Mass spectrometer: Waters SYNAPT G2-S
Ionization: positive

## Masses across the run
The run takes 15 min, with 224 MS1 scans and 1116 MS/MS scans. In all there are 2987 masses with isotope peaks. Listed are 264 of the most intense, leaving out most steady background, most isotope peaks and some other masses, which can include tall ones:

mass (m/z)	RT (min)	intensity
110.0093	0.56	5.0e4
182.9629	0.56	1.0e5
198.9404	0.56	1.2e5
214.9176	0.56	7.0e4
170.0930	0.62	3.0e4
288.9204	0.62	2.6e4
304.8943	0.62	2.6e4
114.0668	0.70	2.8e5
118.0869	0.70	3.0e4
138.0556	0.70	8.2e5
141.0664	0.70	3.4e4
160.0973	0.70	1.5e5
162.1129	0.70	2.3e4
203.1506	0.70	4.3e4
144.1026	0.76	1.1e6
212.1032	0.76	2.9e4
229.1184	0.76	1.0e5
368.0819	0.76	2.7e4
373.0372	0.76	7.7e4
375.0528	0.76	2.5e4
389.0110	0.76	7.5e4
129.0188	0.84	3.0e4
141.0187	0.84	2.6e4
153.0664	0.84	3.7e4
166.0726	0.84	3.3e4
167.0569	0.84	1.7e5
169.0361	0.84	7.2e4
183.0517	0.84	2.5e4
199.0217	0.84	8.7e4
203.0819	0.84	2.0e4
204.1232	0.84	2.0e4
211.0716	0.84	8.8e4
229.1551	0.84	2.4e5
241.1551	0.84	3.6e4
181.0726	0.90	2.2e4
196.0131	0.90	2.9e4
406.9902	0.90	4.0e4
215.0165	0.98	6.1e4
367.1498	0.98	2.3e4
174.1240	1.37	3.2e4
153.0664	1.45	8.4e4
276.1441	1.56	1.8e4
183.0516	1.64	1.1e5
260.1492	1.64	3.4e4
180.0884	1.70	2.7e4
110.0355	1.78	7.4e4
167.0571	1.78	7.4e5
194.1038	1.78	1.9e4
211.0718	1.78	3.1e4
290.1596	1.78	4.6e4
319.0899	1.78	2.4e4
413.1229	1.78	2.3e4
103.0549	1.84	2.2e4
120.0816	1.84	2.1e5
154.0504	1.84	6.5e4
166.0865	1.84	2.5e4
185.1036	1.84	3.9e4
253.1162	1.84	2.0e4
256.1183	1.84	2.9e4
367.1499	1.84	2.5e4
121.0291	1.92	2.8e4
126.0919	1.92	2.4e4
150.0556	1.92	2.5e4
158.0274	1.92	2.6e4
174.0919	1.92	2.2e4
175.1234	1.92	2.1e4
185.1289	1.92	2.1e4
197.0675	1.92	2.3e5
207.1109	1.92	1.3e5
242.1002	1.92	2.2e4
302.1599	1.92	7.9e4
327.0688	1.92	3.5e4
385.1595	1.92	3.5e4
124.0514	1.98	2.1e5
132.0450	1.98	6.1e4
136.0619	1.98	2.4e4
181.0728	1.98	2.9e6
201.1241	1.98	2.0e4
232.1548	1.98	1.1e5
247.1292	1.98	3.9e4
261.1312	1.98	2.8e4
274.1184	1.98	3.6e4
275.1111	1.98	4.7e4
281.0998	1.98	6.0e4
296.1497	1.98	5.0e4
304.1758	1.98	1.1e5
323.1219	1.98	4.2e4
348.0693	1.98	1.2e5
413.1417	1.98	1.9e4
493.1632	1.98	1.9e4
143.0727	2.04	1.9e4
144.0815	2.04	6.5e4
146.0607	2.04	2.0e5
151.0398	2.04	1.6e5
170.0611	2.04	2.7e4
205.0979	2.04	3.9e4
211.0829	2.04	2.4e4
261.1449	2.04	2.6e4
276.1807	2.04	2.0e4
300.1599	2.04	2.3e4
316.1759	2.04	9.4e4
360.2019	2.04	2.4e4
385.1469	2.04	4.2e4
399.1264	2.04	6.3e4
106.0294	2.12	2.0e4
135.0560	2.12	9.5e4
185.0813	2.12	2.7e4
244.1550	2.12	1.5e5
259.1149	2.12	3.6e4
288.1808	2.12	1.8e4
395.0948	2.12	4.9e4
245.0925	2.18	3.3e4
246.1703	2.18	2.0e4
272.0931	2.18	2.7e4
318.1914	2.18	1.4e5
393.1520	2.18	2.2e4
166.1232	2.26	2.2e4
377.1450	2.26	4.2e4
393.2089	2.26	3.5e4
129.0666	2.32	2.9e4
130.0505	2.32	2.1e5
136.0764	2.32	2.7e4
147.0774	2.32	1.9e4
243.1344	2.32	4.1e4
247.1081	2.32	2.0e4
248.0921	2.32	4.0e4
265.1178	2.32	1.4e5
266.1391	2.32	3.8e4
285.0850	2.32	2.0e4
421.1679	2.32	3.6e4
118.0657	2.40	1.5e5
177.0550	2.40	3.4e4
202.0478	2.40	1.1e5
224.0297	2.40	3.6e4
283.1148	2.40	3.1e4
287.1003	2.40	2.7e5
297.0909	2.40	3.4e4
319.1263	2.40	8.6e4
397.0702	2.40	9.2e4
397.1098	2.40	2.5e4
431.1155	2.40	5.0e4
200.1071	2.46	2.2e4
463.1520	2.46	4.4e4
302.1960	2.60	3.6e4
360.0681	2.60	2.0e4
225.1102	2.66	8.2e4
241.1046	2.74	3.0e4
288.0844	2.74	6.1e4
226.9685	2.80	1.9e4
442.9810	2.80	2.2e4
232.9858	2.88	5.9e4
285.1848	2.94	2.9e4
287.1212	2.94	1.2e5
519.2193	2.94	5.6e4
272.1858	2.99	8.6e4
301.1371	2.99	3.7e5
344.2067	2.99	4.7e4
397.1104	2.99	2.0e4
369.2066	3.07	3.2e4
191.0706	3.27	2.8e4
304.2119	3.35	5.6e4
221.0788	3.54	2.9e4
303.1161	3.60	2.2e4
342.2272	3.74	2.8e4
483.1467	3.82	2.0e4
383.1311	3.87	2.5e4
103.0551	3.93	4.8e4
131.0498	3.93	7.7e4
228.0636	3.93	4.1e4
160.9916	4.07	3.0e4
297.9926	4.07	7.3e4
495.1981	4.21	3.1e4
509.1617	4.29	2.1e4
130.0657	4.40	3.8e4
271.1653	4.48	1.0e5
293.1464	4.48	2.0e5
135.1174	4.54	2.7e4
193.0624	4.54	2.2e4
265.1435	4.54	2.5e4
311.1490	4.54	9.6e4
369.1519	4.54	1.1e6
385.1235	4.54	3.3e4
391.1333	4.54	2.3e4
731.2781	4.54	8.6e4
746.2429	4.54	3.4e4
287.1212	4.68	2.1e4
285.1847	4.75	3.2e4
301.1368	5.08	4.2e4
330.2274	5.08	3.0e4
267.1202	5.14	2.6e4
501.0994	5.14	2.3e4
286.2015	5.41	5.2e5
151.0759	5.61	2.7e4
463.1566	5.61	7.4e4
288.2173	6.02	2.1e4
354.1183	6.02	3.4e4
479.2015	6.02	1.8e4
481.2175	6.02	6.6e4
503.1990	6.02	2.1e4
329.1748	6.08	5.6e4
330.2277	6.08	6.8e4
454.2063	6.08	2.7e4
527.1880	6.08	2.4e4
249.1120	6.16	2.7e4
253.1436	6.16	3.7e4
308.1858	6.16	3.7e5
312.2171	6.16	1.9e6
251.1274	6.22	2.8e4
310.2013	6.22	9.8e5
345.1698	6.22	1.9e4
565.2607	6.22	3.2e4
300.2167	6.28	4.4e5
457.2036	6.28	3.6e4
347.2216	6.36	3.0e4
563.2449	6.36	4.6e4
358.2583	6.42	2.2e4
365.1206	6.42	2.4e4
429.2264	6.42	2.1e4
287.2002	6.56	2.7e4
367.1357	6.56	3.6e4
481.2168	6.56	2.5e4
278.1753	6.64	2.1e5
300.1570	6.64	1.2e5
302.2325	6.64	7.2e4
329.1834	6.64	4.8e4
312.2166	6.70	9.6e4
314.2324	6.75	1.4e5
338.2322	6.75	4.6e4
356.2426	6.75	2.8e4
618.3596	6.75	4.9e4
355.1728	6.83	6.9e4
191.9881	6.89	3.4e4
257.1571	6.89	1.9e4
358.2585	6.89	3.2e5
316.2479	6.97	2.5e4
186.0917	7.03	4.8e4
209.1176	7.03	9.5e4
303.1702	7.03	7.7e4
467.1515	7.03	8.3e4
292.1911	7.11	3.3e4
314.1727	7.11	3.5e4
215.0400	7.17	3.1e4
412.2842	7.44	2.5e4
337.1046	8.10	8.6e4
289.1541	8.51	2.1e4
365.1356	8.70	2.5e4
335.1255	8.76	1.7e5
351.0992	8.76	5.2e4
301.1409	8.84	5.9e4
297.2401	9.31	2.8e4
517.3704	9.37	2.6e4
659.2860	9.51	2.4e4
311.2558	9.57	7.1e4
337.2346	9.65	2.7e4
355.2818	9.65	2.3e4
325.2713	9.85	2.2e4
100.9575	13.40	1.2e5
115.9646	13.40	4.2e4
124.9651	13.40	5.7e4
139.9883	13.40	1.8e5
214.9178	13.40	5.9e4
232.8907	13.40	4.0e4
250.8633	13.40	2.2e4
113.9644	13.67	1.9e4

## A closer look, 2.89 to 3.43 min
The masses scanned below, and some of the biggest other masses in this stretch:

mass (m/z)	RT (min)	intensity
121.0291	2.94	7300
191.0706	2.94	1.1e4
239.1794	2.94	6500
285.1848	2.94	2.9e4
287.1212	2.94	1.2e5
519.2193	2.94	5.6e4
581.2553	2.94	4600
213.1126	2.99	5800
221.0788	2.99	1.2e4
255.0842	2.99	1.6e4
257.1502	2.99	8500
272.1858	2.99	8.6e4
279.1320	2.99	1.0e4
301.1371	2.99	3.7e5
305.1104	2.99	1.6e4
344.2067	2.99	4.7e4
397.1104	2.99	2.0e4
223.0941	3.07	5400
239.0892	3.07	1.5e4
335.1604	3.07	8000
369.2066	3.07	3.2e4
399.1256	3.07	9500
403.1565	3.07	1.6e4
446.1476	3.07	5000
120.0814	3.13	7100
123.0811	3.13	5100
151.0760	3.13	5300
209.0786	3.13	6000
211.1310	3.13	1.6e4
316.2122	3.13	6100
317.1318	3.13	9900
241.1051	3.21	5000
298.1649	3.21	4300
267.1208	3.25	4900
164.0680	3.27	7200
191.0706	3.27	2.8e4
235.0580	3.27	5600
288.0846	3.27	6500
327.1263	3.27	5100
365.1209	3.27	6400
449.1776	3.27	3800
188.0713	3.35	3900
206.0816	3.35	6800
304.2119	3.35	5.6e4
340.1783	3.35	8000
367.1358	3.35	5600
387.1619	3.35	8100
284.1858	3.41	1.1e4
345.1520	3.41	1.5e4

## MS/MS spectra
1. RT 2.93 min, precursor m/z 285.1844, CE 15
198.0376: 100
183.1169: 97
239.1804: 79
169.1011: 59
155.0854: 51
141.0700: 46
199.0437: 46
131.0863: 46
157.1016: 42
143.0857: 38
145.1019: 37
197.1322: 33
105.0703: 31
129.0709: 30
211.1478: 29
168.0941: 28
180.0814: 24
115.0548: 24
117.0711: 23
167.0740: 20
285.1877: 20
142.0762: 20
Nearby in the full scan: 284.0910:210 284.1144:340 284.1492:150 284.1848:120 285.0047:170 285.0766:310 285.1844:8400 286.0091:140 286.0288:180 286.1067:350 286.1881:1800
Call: Best ion formula, uncertain: C19H25O2+.
Peak assignments: 105.0703: C8H9+ | 115.0548: C9H7+ | 117.0711: C9H9+ | 129.0709: C10H9+ | 131.0863: C10H11+ | 141.0700: C11H9+ | 143.0857: C11H11+ | 145.1019: C11H13+ | 155.0854: C12H11+ | 157.1016: C12H13+ | 169.1011: C13H13+ | 183.1169: C14H15+ | 197.1322: C15H17+ (C4H8O2 lost) | 211.1478: C16H19+ (C3H6O2 lost) | 239.1804: C18H23+ (CH2O2 lost) | 285.1877: precursor

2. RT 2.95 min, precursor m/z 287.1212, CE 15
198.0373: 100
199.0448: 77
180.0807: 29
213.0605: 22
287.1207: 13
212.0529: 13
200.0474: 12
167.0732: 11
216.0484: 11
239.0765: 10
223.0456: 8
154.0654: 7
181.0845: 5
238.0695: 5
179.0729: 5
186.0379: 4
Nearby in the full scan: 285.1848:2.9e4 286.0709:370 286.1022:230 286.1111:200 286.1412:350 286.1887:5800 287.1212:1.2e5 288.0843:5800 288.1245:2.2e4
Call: Best ion formula, uncertain: C16H19N2OS+. Likely class: Benzothiazines.
Peak assignments: 154.0654: C11H8N+ | 180.0807: C13H10N+ | 186.0379: C11H8NS+ | 198.0373: C12H8NS+ (C4H11NO lost) | 212.0529: C13H10NS+ (C3H9NO lost) | 216.0484: C12H10NOS+ (C4H9N lost) | 238.0695: C15H12NS+ | 287.1207: precursor
Ranked candidates for C16H18N2OS [M+H]+: N-methyl-1-(5-oxophenothiazin-10-yl)propan-2-amine, CNC(C)CN1c2ccccc2S(=O)c2ccccc21, p=45% | not listed, p=55%

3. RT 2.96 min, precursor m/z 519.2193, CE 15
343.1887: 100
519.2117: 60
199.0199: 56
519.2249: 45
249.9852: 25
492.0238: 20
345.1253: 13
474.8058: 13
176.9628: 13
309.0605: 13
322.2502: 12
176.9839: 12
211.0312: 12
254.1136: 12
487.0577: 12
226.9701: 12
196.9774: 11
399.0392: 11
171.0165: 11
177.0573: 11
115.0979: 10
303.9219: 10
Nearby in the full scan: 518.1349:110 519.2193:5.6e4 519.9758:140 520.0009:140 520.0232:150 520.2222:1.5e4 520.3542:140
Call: Best ion formula, uncertain: C25H36NaO10+.

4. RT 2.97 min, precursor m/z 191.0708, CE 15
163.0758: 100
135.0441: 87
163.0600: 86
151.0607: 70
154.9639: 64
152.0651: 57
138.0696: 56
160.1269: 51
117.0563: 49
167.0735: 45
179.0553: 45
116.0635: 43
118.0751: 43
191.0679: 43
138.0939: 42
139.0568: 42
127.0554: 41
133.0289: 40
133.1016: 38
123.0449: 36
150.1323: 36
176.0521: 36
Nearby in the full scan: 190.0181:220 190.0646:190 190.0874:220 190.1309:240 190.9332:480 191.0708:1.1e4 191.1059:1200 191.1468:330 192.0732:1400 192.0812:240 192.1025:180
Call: Composition C11H11O3+; not identified further. This scan alone may not settle the call. Much of the strong signal is not assigned to this ion.

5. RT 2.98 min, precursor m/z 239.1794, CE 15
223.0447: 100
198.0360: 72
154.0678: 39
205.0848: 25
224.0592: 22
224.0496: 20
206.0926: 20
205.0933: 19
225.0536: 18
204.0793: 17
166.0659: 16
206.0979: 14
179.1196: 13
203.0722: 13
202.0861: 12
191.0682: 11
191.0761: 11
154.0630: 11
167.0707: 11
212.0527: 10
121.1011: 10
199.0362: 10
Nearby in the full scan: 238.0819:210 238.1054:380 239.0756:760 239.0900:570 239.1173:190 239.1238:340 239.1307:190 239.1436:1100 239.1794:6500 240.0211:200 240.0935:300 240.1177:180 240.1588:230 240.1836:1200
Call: Appears at about the same time as scan 1, whose fragments include this mass, so it may be a piece broken off in the ion source. Without that clue: Best ion formula, uncertain: C18H23+. May be an in-source fragment. Much of the strong signal is not assigned to this ion.

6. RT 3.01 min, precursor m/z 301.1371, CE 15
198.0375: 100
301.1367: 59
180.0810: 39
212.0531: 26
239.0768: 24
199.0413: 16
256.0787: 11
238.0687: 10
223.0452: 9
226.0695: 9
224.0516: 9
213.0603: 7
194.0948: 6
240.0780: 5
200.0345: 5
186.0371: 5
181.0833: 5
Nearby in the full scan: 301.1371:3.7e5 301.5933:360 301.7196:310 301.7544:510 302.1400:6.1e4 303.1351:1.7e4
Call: C17H21N2OS+; most likely C17H20N2OS as [M+H]+. No structure assigned. Likely class: Benzothiazines.
Peak assignments: 180.0810: C13H10N+ | 186.0371: C11H8NS+ | 198.0375: C12H8NS+ | 212.0531: C13H10NS+ (C4H11NO lost) | 224.0516: C14H10NS+ | 226.0695: C14H12NS+ (C3H9NO lost) | 238.0687: C15H12NS+ | 256.0787: C15H14NOS+ (C2H7N lost) | 301.1367: precursor
Ranked candidates for C17H20N2OS [M+H]+: Promethazine sulfoxide, CC(CN1c2ccccc2S(=O)c2ccccc21)N(C)C, p=45% | promazine sulfoxide, CN(C)CCCN1c2ccccc2S(=O)c2ccccc21, p=18% | CN(C)CCC[N+]1([O-])c2ccccc2Sc2ccccc21, p=5% | not listed, p=32%

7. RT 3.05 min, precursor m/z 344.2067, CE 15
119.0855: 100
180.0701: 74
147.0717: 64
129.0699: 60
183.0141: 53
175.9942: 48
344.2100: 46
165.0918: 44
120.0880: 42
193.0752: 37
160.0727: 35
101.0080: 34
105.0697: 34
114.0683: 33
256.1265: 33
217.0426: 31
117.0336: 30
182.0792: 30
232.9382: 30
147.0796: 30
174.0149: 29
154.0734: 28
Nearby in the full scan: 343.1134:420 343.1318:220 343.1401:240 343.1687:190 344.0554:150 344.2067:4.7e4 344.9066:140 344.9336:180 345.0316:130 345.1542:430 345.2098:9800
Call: Best ion formula, uncertain: C17H30NO6+. This scan alone may not settle the call. Much of the strong signal is not assigned to this ion.

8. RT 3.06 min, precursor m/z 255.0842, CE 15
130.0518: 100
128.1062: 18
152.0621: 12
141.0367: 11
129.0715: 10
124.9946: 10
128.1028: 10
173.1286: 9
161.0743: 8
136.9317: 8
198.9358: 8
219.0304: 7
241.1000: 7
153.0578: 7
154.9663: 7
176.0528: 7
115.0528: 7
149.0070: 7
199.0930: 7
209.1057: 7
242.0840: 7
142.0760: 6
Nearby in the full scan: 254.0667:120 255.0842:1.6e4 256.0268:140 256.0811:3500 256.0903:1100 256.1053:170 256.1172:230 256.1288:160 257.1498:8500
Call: Best ion formula, uncertain: C15H12NO3+. The selected precursor is its M+1 isotope peak.

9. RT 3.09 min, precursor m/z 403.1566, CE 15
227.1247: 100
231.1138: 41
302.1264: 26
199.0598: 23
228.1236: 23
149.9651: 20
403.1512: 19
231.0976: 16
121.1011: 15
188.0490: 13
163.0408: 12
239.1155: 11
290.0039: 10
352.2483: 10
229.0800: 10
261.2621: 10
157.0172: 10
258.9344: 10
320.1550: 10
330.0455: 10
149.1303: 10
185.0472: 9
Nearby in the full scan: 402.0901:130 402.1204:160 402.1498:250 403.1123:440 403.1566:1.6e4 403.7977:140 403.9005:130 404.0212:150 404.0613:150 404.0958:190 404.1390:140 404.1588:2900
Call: Composition C16H28NaO10+; not identified further. This scan alone may not settle the call.

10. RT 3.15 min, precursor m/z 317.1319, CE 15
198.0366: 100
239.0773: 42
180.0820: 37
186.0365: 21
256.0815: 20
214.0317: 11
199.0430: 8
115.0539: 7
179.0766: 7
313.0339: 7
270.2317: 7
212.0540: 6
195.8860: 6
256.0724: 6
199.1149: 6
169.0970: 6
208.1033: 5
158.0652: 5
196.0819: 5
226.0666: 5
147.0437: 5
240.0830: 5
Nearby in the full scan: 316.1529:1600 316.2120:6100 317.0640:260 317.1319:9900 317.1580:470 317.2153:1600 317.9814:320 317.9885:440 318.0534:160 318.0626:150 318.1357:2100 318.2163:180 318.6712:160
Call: Tentatively CC(CN1c2ccccc2S(=O)c2ccccc21)[N+](C)(C)[O-] (C17H20N2O2S, [M+H]+). Likely class: Benzothiazines.
Peak assignments: 115.0539: C9H7+ | 147.0437: C9H7O2+ | 169.0970: C8H13N2O2+ | 180.0820: C13H10N+ | 186.0365: C11H8NS+ | 198.0366: C12H8NS+ | 212.0540: C13H10NS+ | 214.0317: C12H8NOS+ | 256.0815: C15H14NOS+ (C2H7NO lost)
Ranked candidates for C17H20N2O2S [M+H]+: CC(CN1c2ccccc2S(=O)c2ccccc21)[N+](C)(C)[O-], p=63% | not listed, p=37%

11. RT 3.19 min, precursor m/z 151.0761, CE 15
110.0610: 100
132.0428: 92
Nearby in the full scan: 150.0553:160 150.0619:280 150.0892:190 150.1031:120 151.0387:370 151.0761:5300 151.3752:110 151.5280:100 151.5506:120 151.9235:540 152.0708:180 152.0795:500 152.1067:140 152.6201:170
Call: Composition C9H11O2+; not identified further. This scan alone may not settle the call. Much of the strong signal is not assigned to this ion.

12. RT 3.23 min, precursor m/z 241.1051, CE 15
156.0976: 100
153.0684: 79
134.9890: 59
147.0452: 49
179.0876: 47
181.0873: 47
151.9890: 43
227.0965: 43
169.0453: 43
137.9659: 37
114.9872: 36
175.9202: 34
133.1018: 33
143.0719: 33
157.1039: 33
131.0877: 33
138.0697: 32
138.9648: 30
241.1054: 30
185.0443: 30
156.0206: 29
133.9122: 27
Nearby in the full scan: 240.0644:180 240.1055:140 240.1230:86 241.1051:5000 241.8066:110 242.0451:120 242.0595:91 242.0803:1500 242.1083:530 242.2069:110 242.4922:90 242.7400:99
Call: Losses from the precursor: C4H8 to 185.0443.

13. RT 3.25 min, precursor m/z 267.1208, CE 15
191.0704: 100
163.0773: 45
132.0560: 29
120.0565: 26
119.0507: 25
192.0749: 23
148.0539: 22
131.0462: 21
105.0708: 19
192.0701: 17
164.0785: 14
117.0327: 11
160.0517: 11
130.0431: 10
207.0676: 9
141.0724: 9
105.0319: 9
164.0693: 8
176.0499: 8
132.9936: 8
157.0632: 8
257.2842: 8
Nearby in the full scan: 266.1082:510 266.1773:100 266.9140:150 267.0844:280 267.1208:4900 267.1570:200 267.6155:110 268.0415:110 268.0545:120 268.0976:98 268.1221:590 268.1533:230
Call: Best ion formula, uncertain: C14H19O5+. This scan alone may not settle the call.
Peak assignments: 105.0708: C8H9+ | 117.0327: C8H5O+ | 119.0507: C8H7O+ | 191.0704: C11H11O3+ (C3H8O2 lost)

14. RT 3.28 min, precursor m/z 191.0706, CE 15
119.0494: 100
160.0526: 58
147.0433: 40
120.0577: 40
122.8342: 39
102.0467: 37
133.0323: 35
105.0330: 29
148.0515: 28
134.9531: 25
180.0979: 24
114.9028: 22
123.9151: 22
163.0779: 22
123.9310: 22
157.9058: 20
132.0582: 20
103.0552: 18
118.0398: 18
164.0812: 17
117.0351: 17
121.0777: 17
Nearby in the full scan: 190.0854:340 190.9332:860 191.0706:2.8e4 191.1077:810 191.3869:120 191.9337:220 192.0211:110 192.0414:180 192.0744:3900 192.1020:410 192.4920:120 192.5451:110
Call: Composition C11H11O3+; not identified further. Much of the strong signal is not assigned to this ion.

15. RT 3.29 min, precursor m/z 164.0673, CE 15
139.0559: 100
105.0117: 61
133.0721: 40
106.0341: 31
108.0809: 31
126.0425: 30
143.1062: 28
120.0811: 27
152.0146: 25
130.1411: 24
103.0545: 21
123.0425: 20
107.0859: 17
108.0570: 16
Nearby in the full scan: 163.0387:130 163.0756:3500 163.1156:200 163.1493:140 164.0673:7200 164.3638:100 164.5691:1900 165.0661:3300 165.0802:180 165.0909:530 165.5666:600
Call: Fragments with one fitting formula: 108.0809 C7H10N+, 103.0545 C8H7+.

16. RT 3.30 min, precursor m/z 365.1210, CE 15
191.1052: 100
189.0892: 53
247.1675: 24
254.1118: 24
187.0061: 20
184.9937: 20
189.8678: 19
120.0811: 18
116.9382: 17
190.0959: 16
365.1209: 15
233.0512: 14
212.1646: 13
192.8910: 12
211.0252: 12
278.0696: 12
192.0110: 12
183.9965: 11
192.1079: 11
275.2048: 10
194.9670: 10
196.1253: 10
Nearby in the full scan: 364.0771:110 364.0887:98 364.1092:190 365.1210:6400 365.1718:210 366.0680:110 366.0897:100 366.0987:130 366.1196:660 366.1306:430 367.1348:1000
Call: Losses from the precursor: C6H8O6 to 189.0892. Fragments with one fitting formula: 120.0811 C8H10N+. Commonly read as 120.0811 (phenylalanine immonium), though other structures fit.

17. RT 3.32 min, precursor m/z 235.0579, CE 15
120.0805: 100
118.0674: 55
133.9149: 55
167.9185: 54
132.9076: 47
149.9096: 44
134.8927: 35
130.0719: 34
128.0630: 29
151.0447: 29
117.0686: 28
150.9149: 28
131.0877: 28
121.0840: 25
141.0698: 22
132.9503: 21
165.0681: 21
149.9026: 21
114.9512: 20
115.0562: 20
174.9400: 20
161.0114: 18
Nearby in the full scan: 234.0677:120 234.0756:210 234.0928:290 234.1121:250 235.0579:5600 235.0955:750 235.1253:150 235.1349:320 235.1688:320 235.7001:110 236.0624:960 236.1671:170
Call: No annotation.

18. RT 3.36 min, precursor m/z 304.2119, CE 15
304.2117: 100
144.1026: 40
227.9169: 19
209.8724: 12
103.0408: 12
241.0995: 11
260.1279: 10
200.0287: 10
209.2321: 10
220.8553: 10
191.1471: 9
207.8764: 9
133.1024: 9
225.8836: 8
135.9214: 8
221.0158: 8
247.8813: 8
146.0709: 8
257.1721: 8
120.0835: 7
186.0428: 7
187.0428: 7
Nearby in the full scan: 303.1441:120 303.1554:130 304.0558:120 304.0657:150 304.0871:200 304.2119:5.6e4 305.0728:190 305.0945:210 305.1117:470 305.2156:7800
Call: Fragments with one fitting formula: 133.1024 C10H13+.

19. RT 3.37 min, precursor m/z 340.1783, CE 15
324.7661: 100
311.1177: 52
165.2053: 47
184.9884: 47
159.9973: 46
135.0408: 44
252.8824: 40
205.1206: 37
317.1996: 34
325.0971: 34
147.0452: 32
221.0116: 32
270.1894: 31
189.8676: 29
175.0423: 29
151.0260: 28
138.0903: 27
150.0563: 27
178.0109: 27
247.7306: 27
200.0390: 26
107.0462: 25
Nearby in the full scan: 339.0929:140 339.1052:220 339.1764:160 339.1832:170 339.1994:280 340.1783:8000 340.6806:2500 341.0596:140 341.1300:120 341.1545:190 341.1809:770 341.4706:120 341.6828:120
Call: No annotation.

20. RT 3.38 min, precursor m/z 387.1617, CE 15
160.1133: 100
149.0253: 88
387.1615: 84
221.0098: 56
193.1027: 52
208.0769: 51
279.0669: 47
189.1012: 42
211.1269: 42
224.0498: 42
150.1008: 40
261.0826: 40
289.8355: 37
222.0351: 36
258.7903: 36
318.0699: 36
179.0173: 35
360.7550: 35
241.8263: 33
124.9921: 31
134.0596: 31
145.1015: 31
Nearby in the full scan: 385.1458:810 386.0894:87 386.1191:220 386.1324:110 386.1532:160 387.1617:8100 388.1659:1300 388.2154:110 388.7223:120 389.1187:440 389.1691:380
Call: Composition C16H28NaO9+; not identified further. This scan alone may not settle the call. Much of the strong signal is not assigned to this ion.

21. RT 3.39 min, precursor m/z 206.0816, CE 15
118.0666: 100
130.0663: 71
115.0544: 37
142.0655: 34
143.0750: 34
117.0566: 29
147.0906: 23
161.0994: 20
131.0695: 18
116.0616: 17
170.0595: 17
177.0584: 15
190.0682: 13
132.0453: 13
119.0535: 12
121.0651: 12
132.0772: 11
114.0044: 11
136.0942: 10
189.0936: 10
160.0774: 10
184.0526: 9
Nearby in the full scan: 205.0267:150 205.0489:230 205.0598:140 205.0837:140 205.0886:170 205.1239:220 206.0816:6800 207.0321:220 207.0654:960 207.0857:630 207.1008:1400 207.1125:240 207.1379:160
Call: Tentatively Indolelactic acid, O=C(O)C(O)Cc1c[nH]c2ccccc12 (C11H11NO3, [M+H]+). Likely class: Indoles and derivatives.
Peak assignments: 115.0544: C9H7+ (C2H5NO3 lost) | 118.0666: C8H8N+ (C3H4O3 lost) | 121.0651: C8H9O+ (C3H3NO2 lost) | 130.0663: C9H8N+ (C2H4O3 lost) | 132.0453: C8H6NO+ (C3H6O2 lost) | 142.0655: C10H8N+ (CH2O2 + H2O lost) | 170.0595: C11H8NO+ (2 H2O lost)
Ranked candidates for C11H11NO3 [M+H]+: Indolelactic acid, O=C(O)C(O)Cc1c[nH]c2ccccc12, p=57% | not listed, p=43%

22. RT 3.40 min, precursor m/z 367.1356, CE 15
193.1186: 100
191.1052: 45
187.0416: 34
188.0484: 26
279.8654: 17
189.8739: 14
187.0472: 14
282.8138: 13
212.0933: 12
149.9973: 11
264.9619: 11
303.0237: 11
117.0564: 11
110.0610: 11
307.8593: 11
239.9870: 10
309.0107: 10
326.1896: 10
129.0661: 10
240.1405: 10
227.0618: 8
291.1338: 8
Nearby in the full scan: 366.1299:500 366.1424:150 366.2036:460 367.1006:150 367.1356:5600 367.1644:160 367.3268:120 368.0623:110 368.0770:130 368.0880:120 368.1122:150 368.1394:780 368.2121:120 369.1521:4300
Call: Losses from the precursor: C6H8O6 to 191.1052. Fragments with one fitting formula: 110.0610 C6H8NO+.

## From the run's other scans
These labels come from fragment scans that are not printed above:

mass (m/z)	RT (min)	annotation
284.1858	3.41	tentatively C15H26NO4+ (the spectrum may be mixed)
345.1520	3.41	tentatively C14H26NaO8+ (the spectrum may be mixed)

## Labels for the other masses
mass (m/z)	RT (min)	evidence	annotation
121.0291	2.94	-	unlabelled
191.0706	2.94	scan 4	probably C11H11O3+ (the spectrum may be mixed)
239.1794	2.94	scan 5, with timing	C18H23+, probably an in-source fragment of the molecule that gives 285.1848 (tentatively C19H25O2+)
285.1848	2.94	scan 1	tentatively C19H25O2+
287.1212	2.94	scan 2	tentatively C16H19N2OS+
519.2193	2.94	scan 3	tentatively C25H36NaO10+
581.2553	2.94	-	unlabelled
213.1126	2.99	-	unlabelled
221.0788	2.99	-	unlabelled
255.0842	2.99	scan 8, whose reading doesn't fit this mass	unlabelled
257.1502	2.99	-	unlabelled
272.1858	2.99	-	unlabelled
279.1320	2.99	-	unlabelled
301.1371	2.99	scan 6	probably C17H20N2OS [M+H]+
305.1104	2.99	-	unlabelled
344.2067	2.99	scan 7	tentatively C17H30NO6+ (the spectrum may be mixed)
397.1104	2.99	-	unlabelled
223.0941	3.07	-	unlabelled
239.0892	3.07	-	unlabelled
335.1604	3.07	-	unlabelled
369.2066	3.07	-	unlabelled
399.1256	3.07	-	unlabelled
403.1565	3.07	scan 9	probably C16H28NaO10+
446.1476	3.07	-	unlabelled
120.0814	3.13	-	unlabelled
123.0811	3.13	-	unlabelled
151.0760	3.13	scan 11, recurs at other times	probably C9H11O2+ (the spectrum may be mixed) (perhaps background, or a peak's tail)
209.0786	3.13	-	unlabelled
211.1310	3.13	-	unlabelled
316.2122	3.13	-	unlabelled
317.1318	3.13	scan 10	tentatively CC(CN1c2ccccc2S(=O)c2ccccc21)[N+](C)(C)[O-], C17H20N2O2S [M+H]+
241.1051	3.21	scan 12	unlabelled
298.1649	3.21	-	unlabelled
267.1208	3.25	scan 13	tentatively C14H19O5+
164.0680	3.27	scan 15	unlabelled
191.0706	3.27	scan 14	probably C11H11O3+ (the spectrum may be mixed)
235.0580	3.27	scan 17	unlabelled
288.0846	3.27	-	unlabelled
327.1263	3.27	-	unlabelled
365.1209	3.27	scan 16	unlabelled
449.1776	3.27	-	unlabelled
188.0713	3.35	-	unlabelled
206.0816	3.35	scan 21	tentatively Indolelactic acid, C11H11NO3 [M+H]+
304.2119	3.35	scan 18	unlabelled
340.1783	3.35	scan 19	unlabelled
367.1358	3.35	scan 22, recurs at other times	unlabelled (perhaps background, or a peak's tail)
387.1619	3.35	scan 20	probably C16H28NaO9+ (the spectrum may be mixed)